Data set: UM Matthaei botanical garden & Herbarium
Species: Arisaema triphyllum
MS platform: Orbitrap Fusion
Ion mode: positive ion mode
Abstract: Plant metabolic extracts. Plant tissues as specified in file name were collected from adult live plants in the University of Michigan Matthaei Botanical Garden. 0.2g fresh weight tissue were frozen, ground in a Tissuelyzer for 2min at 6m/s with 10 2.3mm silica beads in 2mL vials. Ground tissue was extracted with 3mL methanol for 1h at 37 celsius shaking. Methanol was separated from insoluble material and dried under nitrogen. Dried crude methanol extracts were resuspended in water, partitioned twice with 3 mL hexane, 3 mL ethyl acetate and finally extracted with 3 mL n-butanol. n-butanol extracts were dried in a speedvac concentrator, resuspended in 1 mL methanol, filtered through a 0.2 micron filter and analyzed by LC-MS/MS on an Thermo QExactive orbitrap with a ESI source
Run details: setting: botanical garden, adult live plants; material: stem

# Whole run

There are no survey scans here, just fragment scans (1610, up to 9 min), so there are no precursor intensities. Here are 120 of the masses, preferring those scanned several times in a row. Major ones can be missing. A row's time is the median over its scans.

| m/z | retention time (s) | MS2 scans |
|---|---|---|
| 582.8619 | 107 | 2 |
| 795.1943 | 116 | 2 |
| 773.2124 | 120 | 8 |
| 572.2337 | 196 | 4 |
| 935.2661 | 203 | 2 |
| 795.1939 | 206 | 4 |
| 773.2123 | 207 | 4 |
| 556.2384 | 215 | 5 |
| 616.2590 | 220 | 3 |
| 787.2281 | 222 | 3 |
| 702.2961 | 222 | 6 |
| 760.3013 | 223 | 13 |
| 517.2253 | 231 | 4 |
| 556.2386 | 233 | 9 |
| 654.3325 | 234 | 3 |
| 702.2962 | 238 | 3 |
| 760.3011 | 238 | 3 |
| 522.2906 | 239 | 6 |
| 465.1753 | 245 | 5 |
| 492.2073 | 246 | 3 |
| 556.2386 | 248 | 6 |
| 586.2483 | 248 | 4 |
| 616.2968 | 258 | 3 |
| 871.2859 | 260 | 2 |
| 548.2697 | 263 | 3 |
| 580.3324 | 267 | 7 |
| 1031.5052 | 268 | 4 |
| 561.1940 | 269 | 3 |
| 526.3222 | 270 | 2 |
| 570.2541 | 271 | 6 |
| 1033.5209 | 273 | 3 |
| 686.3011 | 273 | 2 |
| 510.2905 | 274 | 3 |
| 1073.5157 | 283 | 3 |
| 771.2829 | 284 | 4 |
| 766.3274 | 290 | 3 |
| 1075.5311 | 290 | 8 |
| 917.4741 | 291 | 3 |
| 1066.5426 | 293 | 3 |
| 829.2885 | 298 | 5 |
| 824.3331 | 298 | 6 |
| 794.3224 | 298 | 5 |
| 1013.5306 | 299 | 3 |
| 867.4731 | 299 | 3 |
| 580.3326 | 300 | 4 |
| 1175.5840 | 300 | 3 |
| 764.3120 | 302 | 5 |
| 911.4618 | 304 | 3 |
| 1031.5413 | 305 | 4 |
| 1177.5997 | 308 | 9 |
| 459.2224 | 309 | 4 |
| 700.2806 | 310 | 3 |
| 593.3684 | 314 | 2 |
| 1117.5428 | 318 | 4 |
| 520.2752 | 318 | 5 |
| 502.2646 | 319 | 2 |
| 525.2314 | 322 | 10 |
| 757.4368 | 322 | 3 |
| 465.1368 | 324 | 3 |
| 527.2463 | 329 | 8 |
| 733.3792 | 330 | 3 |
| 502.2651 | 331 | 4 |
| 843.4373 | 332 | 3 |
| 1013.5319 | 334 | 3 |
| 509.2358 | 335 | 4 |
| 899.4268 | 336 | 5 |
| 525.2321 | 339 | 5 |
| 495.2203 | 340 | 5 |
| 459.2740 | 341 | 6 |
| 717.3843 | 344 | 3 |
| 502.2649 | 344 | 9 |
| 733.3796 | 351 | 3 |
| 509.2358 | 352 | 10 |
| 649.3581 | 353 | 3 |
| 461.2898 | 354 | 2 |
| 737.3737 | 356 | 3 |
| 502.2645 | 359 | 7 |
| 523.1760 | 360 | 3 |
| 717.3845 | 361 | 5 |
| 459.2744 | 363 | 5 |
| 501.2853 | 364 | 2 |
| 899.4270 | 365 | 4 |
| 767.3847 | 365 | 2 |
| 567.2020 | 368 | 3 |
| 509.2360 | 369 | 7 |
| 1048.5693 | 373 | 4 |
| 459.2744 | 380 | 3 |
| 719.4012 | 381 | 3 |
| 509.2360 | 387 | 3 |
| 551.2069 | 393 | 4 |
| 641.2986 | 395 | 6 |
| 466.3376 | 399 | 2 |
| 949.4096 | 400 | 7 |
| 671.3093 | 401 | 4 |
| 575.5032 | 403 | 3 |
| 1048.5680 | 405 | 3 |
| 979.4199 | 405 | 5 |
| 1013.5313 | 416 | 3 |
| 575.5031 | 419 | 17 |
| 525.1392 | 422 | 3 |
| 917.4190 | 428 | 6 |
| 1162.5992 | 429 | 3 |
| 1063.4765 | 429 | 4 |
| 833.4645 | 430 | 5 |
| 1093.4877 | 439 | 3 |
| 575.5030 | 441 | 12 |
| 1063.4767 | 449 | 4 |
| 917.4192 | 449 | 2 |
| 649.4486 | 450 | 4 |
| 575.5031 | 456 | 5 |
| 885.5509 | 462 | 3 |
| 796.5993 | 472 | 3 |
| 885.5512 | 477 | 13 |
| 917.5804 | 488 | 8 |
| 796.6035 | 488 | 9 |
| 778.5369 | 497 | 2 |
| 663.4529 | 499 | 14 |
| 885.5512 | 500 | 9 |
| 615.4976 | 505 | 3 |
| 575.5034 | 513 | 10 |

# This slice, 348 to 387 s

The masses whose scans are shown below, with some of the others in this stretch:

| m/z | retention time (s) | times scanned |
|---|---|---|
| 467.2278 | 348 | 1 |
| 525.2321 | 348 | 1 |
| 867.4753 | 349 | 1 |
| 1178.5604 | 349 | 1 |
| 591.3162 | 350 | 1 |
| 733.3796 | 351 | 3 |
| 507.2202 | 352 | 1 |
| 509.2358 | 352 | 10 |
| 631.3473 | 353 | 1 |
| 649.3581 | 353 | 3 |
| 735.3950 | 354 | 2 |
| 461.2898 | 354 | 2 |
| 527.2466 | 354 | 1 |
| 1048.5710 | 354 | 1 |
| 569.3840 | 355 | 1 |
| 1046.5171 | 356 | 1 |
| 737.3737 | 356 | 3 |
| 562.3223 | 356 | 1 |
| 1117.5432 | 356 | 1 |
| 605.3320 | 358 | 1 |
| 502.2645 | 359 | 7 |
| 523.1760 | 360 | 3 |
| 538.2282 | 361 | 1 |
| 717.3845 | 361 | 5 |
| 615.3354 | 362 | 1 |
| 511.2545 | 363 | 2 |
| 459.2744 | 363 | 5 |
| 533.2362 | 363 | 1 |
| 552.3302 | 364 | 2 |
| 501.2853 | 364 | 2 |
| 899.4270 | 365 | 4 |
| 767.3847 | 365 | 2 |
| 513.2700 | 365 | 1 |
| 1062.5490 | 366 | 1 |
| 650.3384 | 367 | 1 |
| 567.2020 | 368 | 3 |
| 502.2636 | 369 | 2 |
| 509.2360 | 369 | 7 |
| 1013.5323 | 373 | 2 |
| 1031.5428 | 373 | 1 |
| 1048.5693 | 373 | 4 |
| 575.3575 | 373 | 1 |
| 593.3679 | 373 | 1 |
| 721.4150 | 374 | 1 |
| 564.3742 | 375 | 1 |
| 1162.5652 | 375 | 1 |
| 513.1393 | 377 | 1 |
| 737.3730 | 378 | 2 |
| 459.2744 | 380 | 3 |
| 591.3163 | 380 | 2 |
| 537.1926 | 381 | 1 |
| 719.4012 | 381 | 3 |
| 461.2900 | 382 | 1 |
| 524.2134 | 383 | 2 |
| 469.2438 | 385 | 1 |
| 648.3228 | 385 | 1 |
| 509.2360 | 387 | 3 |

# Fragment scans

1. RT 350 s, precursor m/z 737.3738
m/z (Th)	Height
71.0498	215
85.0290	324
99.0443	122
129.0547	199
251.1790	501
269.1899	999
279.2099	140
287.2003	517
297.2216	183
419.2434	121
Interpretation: Ranked ion formulas (unconfirmed): C38H57O14+, score 0.70. Top candidate: [M+H]+ of C38H56O14. Under C38H57O14+: fragments: 419.2434 C24H35O6+, 297.2216 C21H29O+, 287.2003 C19H27O2+, 279.2099 C21H27+, 269.1899 C19H25O+, 251.1790 C19H23+, 129.0547 C6H9O3+, 99.0443 C5H7O2+, 85.0290 C4H5O2+, 71.0498 C4H7O+.

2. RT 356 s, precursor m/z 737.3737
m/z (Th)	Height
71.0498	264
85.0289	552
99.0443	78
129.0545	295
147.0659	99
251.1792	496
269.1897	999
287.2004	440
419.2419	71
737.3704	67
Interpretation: Ranked ion formulas (unconfirmed): C38H57O14+, score 0.65. Top candidate: [M+H]+ of C38H56O14. Under C38H57O14+: assigned ions: 419.2419 C24H35O6+, 287.2004 C19H27O2+, 269.1897 C19H25O+, 251.1792 C19H23+, 147.0659 C6H11O4+, 129.0545 C6H9O3+, 99.0443 C5H7O2+, 85.0289 C4H5O2+, 71.0498 C4H7O+.

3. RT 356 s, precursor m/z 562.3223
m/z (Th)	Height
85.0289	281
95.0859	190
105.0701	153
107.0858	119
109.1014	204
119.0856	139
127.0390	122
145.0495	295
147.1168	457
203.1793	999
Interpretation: Ion C27H48NO11+, likely [M+NH4]+ of C27H44O11; structure open.
Peak formulas, by exact mass: 85.0289 C4H5O2+; 95.0859 C7H11+; 105.0701 C8H9+; 107.0858 C8H11+; 109.1014 C8H13+; 119.0856 C9H11+; 127.0390 C6H7O3+; 145.0495 C6H9O4+; 147.1168 C11H15+; 203.1793 C15H23+

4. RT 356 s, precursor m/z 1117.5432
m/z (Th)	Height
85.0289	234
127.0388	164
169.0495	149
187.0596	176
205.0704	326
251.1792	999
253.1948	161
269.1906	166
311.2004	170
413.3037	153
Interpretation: Composition C54H85O24+; not identified further.
Peak formulas, by exact mass: 85.0289 C4H5O2+; 127.0388 C6H7O3+; 169.0495 C8H9O4+; 187.0596 C8H11O5+; 205.0704 C8H13O6+; 251.1792 C19H23+; 253.1948 C19H25+; 269.1906 C19H25O+; 311.2004 C21H27O2+; 413.3037 C27H41O3+

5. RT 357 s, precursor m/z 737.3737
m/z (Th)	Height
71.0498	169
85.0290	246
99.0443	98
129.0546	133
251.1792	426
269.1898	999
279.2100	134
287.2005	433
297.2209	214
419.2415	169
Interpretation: Ranked ion formulas (unconfirmed): C38H57O14+, score 0.56. Top candidate: [M+H]+ of C38H56O14. Under C38H57O14+: fragment formulas: 419.2415 C24H35O6+, 297.2209 C21H29O+, 287.2005 C19H27O2+, 279.2100 C21H27+, 269.1898 C19H25O+, 251.1792 C19H23+, 129.0546 C6H9O3+, 99.0443 C5H7O2+, 85.0290 C4H5O2+, 71.0498 C4H7O+.

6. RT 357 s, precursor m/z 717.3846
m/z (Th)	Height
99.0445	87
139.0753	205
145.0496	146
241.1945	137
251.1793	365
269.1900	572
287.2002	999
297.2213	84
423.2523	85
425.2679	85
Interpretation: Tentative composition C39H57O12+. This ion alone may not settle the call.
Peak formulas, by exact mass: 99.0445 C5H7O2+; 139.0753 C8H11O2+; 145.0496 C6H9O4+; 241.1945 C18H25+; 251.1793 C19H23+; 269.1900 C19H25O+; 287.2002 C19H27O2+; 297.2213 C21H29O+; 423.2523 C27H35O4+; 425.2679 C27H37O4+

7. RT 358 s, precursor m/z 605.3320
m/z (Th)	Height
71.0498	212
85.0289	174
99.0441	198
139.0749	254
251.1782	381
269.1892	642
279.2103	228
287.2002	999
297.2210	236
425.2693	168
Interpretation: Composition C33H49O10+; not identified further. Likely class: Steroids and steroid derivatives.
Peak formulas, by exact mass: 71.0498 C4H7O+; 85.0289 C4H5O2+; 99.0441 C5H7O2+; 139.0749 C8H11O2+; 269.1892 C19H25O+; 279.2103 C21H27+; 287.2002 C19H27O2+; 297.2210 C21H29O+; 425.2693 C27H37O4+ (loss of C6H12O6)

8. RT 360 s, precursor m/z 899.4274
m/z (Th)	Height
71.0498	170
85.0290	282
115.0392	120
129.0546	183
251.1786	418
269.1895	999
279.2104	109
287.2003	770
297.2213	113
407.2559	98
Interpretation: Tentative composition C44H67O19+.
Peak formulas, by exact mass: 71.0498 C4H7O+; 85.0290 C4H5O2+; 115.0392 C5H7O3+; 129.0546 C6H9O3+; 251.1786 C19H23+; 269.1895 C19H25O+; 279.2104 C21H27+; 287.2003 C19H27O2+; 297.2213 C21H29O+

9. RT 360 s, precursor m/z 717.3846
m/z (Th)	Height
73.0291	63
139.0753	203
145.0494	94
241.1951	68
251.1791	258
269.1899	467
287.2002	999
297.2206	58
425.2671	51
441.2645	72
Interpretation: Ranked ion formulas (unconfirmed): C39H57O12+, score 0.72. Top candidate: [M+H]+ of C39H56O12. Under C39H57O12+: assigned ions: 441.2645 C27H37O5+, 425.2671 C27H37O4+, 297.2206 C21H29O+, 287.2002 C19H27O2+, 269.1899 C19H25O+, 251.1791 C19H23+, 241.1951 C18H25+, 145.0494 C6H9O4+, 139.0753 C8H11O2+, 73.0291 C3H5O2+.

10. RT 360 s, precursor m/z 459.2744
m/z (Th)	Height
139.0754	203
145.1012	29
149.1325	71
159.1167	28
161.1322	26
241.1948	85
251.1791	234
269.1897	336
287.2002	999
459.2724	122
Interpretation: Ion C27H39O6+, likely [M+H]+ of C27H38O6; structure open. Likely class: Steroids and steroid derivatives.
Peak formulas, by exact mass: 139.0754 C8H11O2+; 149.1325 C11H17+; 241.1948 C18H25+; 251.1791 C19H23+; 269.1897 C19H25O+ (loss of C8H14O5); 287.2002 C19H27O2+ (loss of C8H12O4); 459.2724 C27H39O6+ (precursor)

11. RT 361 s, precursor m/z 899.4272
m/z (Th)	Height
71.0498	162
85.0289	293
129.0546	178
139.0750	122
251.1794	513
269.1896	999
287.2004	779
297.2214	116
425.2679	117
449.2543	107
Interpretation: Tentative composition C44H67O19+.
Peak formulas, by exact mass: 71.0498 C4H7O+; 85.0289 C4H5O2+; 129.0546 C6H9O3+; 139.0750 C8H11O2+; 251.1794 C19H23+; 269.1896 C19H25O+; 287.2004 C19H27O2+; 297.2214 C21H29O+; 425.2679 C27H37O4+; 449.2543 C25H37O7+

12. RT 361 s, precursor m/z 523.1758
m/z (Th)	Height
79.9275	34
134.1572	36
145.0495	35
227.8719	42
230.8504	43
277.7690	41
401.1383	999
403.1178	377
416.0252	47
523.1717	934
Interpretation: Ranked ion formulas (unconfirmed): C32H27O7+, score 0.12.

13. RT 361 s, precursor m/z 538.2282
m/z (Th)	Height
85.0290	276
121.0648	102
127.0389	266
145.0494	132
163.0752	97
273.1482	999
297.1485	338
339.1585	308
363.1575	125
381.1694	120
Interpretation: Tentative composition C26H36NO11+.
Possible structures (probability): 7% Matairesinoside, COc1cc(CC2COC(=O)C2Cc2ccc(OC3OC(CO)C(O)C(O)C3O)c(OC)c2)ccc1O as [M+NH4]+; 4% CCCC(=O)NC1C(OCCc2ccc(OC(C)=O)cc2)OC(COC(C)=O)C(OC(C)=O)C1OC(C)=O as [M+H]+; 3% CCOCC(=O)OCC1OC(Oc2cccc(O)c2C(=O)CCc2ccc(OC)cc2)C(O)C(O)C1O as [M+NH4]+; 86% other
Peak formulas, by exact mass: 85.0290 C4H5O2+; 121.0648 C8H9O+; 127.0389 C6H7O3+; 145.0494 C6H9O4+; 163.0752 C10H11O2+; 273.1482 C17H21O3+; 297.1485 C19H21O3+; 339.1585 C21H23O4+ (loss of C5H13NO7); 381.1694 C23H25O5+

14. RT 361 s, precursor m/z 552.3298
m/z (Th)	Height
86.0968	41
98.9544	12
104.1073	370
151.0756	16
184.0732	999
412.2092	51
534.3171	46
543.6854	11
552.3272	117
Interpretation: Tentatively the lipid LPC 18:2;O2 (C26H50NO9P, [M+H]+).
Peak formulas, by exact mass: 86.0968 C5H12N+; 104.1073 C5H14NO+; 184.0732 C5H15NO4P+; 412.2092 C17H35NO8P+ (loss of C9H16O); 534.3171 C26H49NO8P+ (loss of H2O); 552.3272 C26H51NO9P+ (precursor)

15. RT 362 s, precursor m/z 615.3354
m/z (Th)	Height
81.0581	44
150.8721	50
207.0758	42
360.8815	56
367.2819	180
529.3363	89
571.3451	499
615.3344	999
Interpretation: Ion C29H52NaO12+, likely [M+Na]+ of C29H52O12; structure open. This scan alone may not settle the call.
Peak formulas, by exact mass: 367.2819 C20H40NaO4+; 571.3451 C28H52NaO10+ (loss of CO2); 615.3344 C29H52NaO12+ (precursor)

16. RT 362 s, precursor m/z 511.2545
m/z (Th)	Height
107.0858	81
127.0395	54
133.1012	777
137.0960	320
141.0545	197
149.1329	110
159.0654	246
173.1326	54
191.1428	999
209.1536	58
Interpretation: Tentative composition C26H39O10+. This scan alone may not settle the call.
Peak formulas, by exact mass: 107.0858 C8H11+; 127.0395 C6H7O3+; 133.1012 C10H13+; 137.0960 C9H13O+; 141.0545 C7H9O3+; 149.1329 C11H17+; 159.0654 C7H11O4+; 173.1326 C13H17+; 191.1428 C13H19O+; 209.1536 C13H21O2+

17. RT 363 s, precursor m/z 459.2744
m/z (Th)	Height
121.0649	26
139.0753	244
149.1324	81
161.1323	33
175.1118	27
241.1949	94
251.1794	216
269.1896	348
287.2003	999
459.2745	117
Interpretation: Ion C27H39O6+, likely [M+H]+ of C27H38O6; structure open.
Peak formulas, by exact mass: 139.0753 C8H11O2+; 149.1324 C11H17+; 241.1949 C18H25+; 251.1794 C19H23+; 269.1896 C19H25O+ (loss of C8H14O5); 287.2003 C19H27O2+ (loss of C8H12O4); 459.2745 C27H39O6+ (precursor)

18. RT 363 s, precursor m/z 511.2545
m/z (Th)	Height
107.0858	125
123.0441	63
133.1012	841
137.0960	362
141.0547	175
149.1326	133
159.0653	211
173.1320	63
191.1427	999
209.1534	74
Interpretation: Tentative composition C26H39O10+. This scan alone may not settle the call.
Peak formulas, by exact mass: 107.0858 C8H11+; 123.0441 C7H7O2+; 133.1012 C10H13+; 137.0960 C9H13O+; 141.0547 C7H9O3+; 149.1326 C11H17+; 159.0653 C7H11O4+; 173.1320 C13H17+; 191.1427 C13H19O+; 209.1534 C13H21O2+

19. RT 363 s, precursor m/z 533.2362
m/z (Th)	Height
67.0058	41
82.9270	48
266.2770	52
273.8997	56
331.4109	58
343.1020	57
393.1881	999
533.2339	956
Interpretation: Tentative composition C26H38NaO10+. This scan alone may not settle the call.
Peak formulas, by exact mass: 343.1020 C15H19O9+ (loss of C11H19NaO); 393.1881 C19H30NaO7+ (loss of C7H8O3); 533.2339 C26H38NaO10+ (precursor)

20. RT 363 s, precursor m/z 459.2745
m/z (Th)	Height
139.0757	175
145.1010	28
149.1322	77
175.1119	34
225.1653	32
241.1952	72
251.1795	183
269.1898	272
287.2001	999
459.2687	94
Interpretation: Ion C27H39O6+, likely [M+H]+ of C27H38O6; structure open. Likely class: Steroids and steroid derivatives.
Peak formulas, by exact mass: 139.0757 C8H11O2+; 149.1322 C11H17+; 241.1952 C18H25+; 251.1795 C19H23+; 269.1898 C19H25O+ (loss of C8H14O5); 287.2001 C19H27O2+ (loss of C8H12O4); 459.2687 C27H39O6+ (precursor)

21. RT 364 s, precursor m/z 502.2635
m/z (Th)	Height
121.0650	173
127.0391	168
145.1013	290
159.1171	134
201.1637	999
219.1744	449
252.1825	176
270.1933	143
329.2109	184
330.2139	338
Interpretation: Tentative composition C24H40NO10+.
Peak formulas, by exact mass: 121.0650 C8H9O+; 127.0391 C6H7O3+; 145.1013 C11H13+; 159.1171 C12H15+; 201.1637 C15H21+; 219.1744 C15H23O+; 329.2109 C21H29O3+

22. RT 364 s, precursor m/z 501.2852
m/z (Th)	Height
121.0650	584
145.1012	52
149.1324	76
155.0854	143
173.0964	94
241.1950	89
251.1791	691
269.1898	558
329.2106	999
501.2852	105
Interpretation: Tentative composition C29H41O7+.
Peak formulas, by exact mass: 121.0650 C8H9O+; 145.1012 C11H13+; 149.1324 C11H17+; 155.0854 C12H11+; 173.0964 C12H13O+; 241.1950 C18H25+; 251.1791 C19H23+; 269.1898 C19H25O+; 329.2106 C21H29O3+ (loss of C8H12O4); 501.2852 C29H41O7+ (precursor)

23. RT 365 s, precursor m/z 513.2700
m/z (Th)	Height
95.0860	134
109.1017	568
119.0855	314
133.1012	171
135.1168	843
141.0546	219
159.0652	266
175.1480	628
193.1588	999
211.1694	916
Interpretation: Tentative composition C26H41O10+. This scan alone may not settle the call.
Peak formulas, by exact mass: 95.0860 C7H11+; 109.1017 C8H13+; 119.0855 C9H11+; 133.1012 C10H13+; 135.1168 C10H15+; 141.0546 C7H9O3+; 159.0652 C7H11O4+; 175.1480 C13H19+; 193.1588 C13H21O+; 211.1694 C13H23O2+

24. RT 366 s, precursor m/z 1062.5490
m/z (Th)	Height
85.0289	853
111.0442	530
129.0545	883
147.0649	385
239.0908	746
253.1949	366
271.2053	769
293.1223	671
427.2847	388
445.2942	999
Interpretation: Ion C51H84NO22+, likely [M+NH4]+ of C51H80O22; structure open.
Possible structures for C51H80O22 [M+NH4]+ (probability): 9% CC1CCC2(OC1)OC1CC3C4CC=C5CC(OC6OC(CO)C(OC7OC(C)C(OC8OC(C)C(O)C(O)C8O)C(O)C7O)C(O)C6OC6OC(C)C(O)C(O)C6O)CCC5(C)C4C(O)C(=O)C3(C)C1C2C; 5% CC1CCC2(OC1)OC1CC3C4CC=C5CC(OC6OC(CO)C(OC7OC(C)C(OC8OC(C)C(O)C(O)C8O)C(O)C7O)C(O)C6OC6OC(C(=O)O)C(O)C(O)C6O)CCC5(C)C4CCC3(C)C1C2C (in silico); 86% other
Peak formulas, by exact mass: 85.0289 C4H5O2+; 111.0442 C6H7O2+; 129.0545 C6H9O3+; 147.0649 C6H11O4+; 239.0908 C12H15O5+; 253.1949 C19H25+; 271.2053 C19H27O+; 293.1223 C12H21O8+; 427.2847 C27H39O4+; 445.2942 C27H41O5+

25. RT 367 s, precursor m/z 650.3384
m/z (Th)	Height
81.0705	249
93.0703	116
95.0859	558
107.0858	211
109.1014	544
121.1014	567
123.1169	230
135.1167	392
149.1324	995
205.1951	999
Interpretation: Ion C30H52NO14+, likely [M+NH4]+ of C30H48O14; structure open.
Peak formulas, by exact mass: 81.0705 C6H9+; 93.0703 C7H9+; 95.0859 C7H11+; 107.0858 C8H11+; 109.1014 C8H13+; 121.1014 C9H13+; 123.1169 C9H15+; 135.1167 C10H15+; 149.1324 C11H17+; 205.1951 C15H25+

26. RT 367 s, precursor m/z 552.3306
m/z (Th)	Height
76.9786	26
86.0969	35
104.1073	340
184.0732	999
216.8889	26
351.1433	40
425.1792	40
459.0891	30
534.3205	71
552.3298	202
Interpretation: Tentatively the lipid LPC 18:2;O2 (C26H50NO9P, [M+H]+).
Peak formulas, by exact mass: 104.1073 C5H14NO+; 184.0732 C5H15NO4P+; 534.3205 C26H49NO8P+ (loss of H2O); 552.3298 C26H51NO9P+ (precursor)

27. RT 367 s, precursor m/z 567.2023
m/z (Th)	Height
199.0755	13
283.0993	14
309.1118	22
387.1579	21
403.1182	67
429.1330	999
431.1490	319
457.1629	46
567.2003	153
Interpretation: Ranked ion formulas (unconfirmed): C34H31O8+, score 0.16.

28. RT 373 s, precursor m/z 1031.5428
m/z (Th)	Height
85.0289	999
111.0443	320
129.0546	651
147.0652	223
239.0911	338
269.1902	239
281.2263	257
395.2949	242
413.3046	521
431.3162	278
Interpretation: Ion C51H83O21+, likely [M+H]+ of C51H82O21; structure open.
Possible structures for C51H82O21 [M+H]+ (probability): 20% Chonglou Saponin VII, CC1CCC2(OC1)OC1CC3C4CC=C5CC(OC6OC(CO)C(OC7OC(C)C(OC8OC(C)C(O)C(O)C8O)C(O)C7O)C(O)C6OC6OC(C)C(O)C(O)C6O)CCC5(C)C4CCC3(C)C1(O)C2C; 10% CC1CCC2(OC1)OC1CC3C4CC=C5CC(OC6OC(CO)C(OC7OC(C)C(O)C(O)C7O)C(O)C6OC6OC(C)C(OC7OC(C)C(O)C(O)C7O)C(O)C6O)CCC5(C)C4CCC3(C)C1(O)C2C; 7% CC1CCC2(OC1)OC1CC3C4CC=C5CC(OC6OC(CO)C(O)C(O)C6OC6OC(C)C(OC7OC(C)C(OC8OC(C)C(O)C(O)C8O)C(O)C7O)C(O)C6O)CCC5(C)C4CC(C)C3C1(O)C2C; 5% CC1CCC2(OC1)OC1CC3C4CC=C5CC(OC6OC(CO)C(O)C(O)C6OC6OC(C)C(OC7OC(C)C(OC8OC(C)C(O)C(O)C8O)C(O)C7O)C(O)C6O)CCC5(C)C4CCC3(C)C1(O)C2C; 4% CC(CO)CCC(=O)C(C)C1C(=O)CC2C3CC=C4CC(OC5OC(CO)C(OC6OC(C)C(OC7OC(C)C(O)C(O)C7O)C(O)C6O)C(O)C5OC5OC(C)C(O)C(O)C5O)CCC4(C)C3CCC21C; 54% other
Peak formulas, by exact mass: 85.0289 C4H5O2+; 111.0443 C6H7O2+; 129.0546 C6H9O3+; 147.0652 C6H11O4+; 239.0911 C12H15O5+; 269.1902 C19H25O+; 281.2263 C21H29+; 395.2949 C27H39O2+; 413.3046 C27H41O3+; 431.3162 C27H43O4+

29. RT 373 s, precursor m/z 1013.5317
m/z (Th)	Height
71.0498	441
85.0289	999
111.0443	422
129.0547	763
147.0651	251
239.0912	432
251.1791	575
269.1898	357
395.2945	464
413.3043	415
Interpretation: Comes out with scan 28, and together they fit one molecule, C51H82O21, as [M+H]+ there and [M+H-H2O]+ here. [M+H-H2O]+ of C51H82O21; a weak lead is CC1CCC2(OC1)OC1CC3C4CC=C5CC(OC6OC(CO)C(O)C(O)C6OC6OC(C)C(OC7OC(C)C(OC8OC(C)C(O)C(O)C8O)C(O)C7O)C(O)C6O)CCC5(C)C4CCC3(C)C1(O)C2C or something close to it.
Peak formulas, by exact mass: 71.0498 C4H7O+; 85.0289 C4H5O2+; 111.0443 C6H7O2+; 129.0547 C6H9O3+; 147.0651 C6H11O4+; 239.0912 C12H15O5+; 251.1791 C19H23+; 269.1898 C19H25O+; 395.2945 C27H39O2+; 413.3043 C27H41O3+

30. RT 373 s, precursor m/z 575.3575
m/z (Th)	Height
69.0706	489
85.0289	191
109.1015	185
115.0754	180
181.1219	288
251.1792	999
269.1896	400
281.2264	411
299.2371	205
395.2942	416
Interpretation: Composition C33H51O8+; not identified further.
Peak formulas, by exact mass: 69.0706 C5H9+; 85.0289 C4H5O2+; 109.1015 C8H13+; 115.0754 C6H11O2+; 181.1219 C11H17O2+; 251.1792 C19H23+; 269.1896 C19H25O+; 281.2264 C21H29+; 299.2371 C21H31O+; 395.2942 C27H39O2+ (loss of C6H12O6)

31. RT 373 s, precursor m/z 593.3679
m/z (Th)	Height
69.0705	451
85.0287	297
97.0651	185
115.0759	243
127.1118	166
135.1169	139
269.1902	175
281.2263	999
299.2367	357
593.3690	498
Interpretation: Ion C33H53O9+, likely [M+H]+ of C33H52O9; structure open.
Peak formulas, by exact mass: 69.0705 C5H9+; 85.0287 C4H5O2+; 97.0651 C6H9O+; 115.0759 C6H11O2+; 127.1118 C8H15O+; 135.1169 C10H15+; 269.1902 C19H25O+; 281.2263 C21H29+; 299.2367 C21H31O+; 593.3690 C33H53O9+ (precursor)

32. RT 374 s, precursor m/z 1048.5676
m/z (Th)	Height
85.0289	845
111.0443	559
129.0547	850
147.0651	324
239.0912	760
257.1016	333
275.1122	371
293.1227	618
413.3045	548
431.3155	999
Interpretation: Elutes with scan 29, and together they fit one molecule, C51H82O21, as [M+H-H2O]+ there and [M+NH4]+ here. Without that clue: [M+NH4]+ of C51H82O21; probably Chonglou Saponin VII, CC1CCC2(OC1)OC1CC3C4CC=C5CC(OC6OC(CO)C(OC7OC(C)C(OC8OC(C)C(O)C(O)C8O)C(O)C7O)C(O)C6OC6OC(C)C(O)C(O)C6O)CCC5(C)C4CCC3(C)C1(O)C2C or a near isomer.
Peak formulas, by exact mass: 85.0289 C4H5O2+; 111.0443 C6H7O2+; 129.0547 C6H9O3+; 147.0651 C6H11O4+; 239.0912 C12H15O5+; 257.1016 C12H17O6+; 275.1122 C12H19O7+; 293.1227 C12H21O8+; 413.3045 C27H41O3+; 431.3155 C27H43O4+

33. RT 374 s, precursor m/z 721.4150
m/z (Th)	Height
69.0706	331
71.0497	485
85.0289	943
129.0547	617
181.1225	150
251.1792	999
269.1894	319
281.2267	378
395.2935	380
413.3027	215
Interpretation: Tentative composition C39H61O12+. Likely class: Steroids and steroid derivatives.
Peak formulas, by exact mass: 69.0706 C5H9+; 71.0497 C4H7O+; 85.0289 C4H5O2+; 129.0547 C6H9O3+; 181.1225 C11H17O2+; 251.1792 C19H23+; 269.1894 C19H25O+; 281.2267 C21H29+; 395.2935 C27H39O2+

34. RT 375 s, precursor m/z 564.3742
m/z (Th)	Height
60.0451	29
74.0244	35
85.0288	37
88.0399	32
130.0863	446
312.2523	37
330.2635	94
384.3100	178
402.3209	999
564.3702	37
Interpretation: Tentative composition C28H54NO10+.
Peak formulas, by exact mass: 130.0863 C6H12NO2+; 330.2635 C18H36NO4+; 384.3100 C22H42NO4+ (loss of C6H12O6); 402.3209 C22H44NO5+ (loss of C6H10O5); 564.3702 C28H54NO10+ (precursor)

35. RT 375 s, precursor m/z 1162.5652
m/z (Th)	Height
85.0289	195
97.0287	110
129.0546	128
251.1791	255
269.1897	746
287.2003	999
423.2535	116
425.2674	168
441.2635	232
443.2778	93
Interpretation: Fragments with one fitting formula: 129.0546 C6H9O3+, 97.0287 C5H5O2+, 85.0289 C4H5O2+.

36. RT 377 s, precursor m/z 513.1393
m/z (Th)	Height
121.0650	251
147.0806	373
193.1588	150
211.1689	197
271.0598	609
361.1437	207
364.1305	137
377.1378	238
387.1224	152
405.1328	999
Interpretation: Tentative composition C26H25O11+.
Peak formulas, by exact mass: 121.0650 C8H9O+; 147.0806 C10H11O+; 271.0598 C15H11O5+; 361.1437 C23H21O4+ (loss of C3H4O7); 364.1305 C22H20O5+•; 377.1378 C23H21O5+ (loss of C3H4O6); 387.1224 C24H19O5+ (loss of C2H6O6); 405.1328 C24H21O6+ (loss of C2H4O5)

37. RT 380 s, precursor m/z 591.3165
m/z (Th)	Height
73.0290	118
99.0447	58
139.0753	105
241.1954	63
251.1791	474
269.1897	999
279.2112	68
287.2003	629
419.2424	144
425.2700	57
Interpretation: Composition C32H47O10+; not identified further.
Peak formulas, by exact mass: 73.0290 C3H5O2+; 99.0447 C5H7O2+; 139.0753 C8H11O2+; 241.1954 C18H25+; 251.1791 C19H23+; 269.1897 C19H25O+; 279.2112 C21H27+; 287.2003 C19H27O2+; 419.2424 C24H35O6+ (loss of C8H12O4); 425.2700 C27H37O4+ (loss of C5H10O6)

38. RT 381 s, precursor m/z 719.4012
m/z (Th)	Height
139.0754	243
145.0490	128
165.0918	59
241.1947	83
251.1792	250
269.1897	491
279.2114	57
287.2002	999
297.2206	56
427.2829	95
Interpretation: Fragments with one fitting formula: 139.0754 C8H11O2+.

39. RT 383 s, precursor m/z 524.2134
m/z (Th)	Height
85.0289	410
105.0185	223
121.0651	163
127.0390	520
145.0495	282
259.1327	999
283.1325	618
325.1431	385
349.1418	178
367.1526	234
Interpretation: Tentative composition C25H34NO11+.
Peak formulas, by exact mass: 85.0289 C4H5O2+; 105.0185 C3H5O4+; 121.0651 C8H9O+; 127.0390 C6H7O3+; 145.0495 C6H9O4+; 259.1327 C16H19O3+; 283.1325 C18H19O3+; 325.1431 C20H21O4+ (loss of C5H13NO7)

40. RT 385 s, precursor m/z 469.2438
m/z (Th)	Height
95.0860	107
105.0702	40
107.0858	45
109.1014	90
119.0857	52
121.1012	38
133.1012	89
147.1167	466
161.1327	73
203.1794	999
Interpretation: Tentative composition C24H37O9+.
Peak formulas, by exact mass: 95.0860 C7H11+; 105.0702 C8H9+; 107.0858 C8H11+; 109.1014 C8H13+; 119.0857 C9H11+; 133.1012 C10H13+; 147.1167 C11H15+; 161.1327 C12H17+; 203.1794 C15H23+

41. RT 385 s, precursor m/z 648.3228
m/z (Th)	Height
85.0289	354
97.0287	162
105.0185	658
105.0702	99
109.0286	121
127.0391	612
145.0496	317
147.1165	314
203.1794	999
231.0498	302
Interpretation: Ion C30H50NO14+, likely [M+NH4]+ of C30H46O14; structure open.
Peak formulas, by exact mass: 85.0289 C4H5O2+; 97.0287 C5H5O2+; 105.0185 C3H5O4+; 105.0702 C8H9+; 109.0286 C6H5O2+; 127.0391 C6H7O3+; 145.0496 C6H9O4+; 147.1165 C11H15+; 203.1794 C15H23+; 231.0498 C9H11O7+

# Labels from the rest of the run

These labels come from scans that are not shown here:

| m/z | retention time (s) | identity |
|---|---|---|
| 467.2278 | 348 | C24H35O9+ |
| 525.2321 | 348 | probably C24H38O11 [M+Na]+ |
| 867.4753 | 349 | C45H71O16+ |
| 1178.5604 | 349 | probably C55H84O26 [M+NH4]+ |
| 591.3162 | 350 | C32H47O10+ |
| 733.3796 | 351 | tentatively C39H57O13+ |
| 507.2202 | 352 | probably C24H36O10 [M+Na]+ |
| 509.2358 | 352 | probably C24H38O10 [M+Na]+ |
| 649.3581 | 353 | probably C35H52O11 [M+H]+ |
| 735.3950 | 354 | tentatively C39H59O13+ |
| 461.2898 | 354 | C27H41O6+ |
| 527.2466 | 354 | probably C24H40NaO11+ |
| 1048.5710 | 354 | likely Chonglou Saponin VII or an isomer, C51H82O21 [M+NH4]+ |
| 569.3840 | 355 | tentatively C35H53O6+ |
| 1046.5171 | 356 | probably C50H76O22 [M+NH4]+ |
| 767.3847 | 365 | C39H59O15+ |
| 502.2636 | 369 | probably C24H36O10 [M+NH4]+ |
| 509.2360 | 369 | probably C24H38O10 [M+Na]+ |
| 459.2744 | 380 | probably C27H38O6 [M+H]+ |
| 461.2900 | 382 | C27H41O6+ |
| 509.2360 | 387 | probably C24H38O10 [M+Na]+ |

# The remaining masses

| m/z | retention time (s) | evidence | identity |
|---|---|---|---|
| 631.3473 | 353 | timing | probably [M+H-H2O]+ of the molecule that gives 649.3581 (C35H52O11) |
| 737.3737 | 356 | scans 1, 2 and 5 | unlabelled |
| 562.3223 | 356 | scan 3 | probably C27H44O11 [M+NH4]+ |
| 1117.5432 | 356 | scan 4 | C54H85O24+ |
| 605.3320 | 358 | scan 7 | C33H49O10+ |
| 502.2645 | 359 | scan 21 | tentatively C24H40NO10+ |
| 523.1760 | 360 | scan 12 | unlabelled |
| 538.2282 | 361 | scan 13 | tentatively C26H36NO11+ |
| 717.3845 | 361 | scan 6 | tentatively C39H57O12+ |
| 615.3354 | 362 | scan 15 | probably C29H52O12 [M+Na]+ |
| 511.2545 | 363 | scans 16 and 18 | tentatively C26H39O10+ |
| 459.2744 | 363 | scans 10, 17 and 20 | probably C27H38O6 [M+H]+ |
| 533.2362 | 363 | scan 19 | tentatively C26H38NaO10+ |
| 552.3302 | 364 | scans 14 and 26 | tentatively LPC 18:2;O2, C26H50NO9P [M+H]+ |
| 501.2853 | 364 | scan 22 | tentatively C29H41O7+ |
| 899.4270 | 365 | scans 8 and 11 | tentatively C44H67O19+ |
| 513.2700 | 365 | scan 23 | tentatively C26H41O10+ |
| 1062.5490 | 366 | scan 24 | probably C51H80O22 [M+NH4]+ |
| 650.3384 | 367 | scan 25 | probably C30H48O14 [M+NH4]+ |
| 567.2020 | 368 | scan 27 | unlabelled |
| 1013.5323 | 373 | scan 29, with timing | tentatively CC1CCC2(OC1)OC1CC3C4CC=C5CC(OC6OC(CO)C(O)C(O)C6OC6OC(C)C(OC7OC(C)C(OC8OC(C)C(O)C(O)C8O)C(O)C7O)C(O)C6O)CCC5(C)C4CCC3(C)C1(O)C2C or an isomer, C51H82O21 [M+H-H2O]+, though it may just be [M+H-H2O]+ of the molecule that gives 1048.5693 (likely Chonglou Saponin VII or an isomer) |
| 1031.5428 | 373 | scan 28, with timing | probably [M+H]+ of the molecule that gives 1048.5693 (likely Chonglou Saponin VII or an isomer) |
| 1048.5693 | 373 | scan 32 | likely Chonglou Saponin VII or an isomer, C51H82O21 [M+NH4]+ |
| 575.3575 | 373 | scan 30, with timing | probably [M+H-H2O]+ of the molecule that gives 593.3679 (C33H52O9) |
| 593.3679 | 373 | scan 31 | probably C33H52O9 [M+H]+ |
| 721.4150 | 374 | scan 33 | tentatively C39H61O12+ |
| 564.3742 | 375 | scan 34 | tentatively C28H54NO10+ |
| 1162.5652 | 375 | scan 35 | unlabelled |
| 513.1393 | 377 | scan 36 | tentatively C26H25O11+ |
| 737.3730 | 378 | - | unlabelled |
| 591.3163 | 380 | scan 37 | C32H47O10+ |
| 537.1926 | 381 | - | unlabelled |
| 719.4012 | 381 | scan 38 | unlabelled |
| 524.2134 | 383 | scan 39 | tentatively C25H34NO11+ |
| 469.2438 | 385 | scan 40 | tentatively C24H37O9+ |
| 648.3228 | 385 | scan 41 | probably C30H46O14 [M+NH4]+ |

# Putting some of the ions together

- At 353 s, 2 masses probably come from one molecule, C35H52O11: 649.3581 [M+H]+ and 631.3473 [M+H-H2O]+.
- At 373 s, 2 masses probably come from one molecule, likely Chonglou Saponin VII or an isomer (C51H82O21): 1048.5693 [M+NH4]+ and 1031.5428 [M+H]+.
- At 373 s, 2 masses probably come from one molecule, C33H52O9: 593.3679 [M+H]+ and 575.3575 [M+H-H2O]+.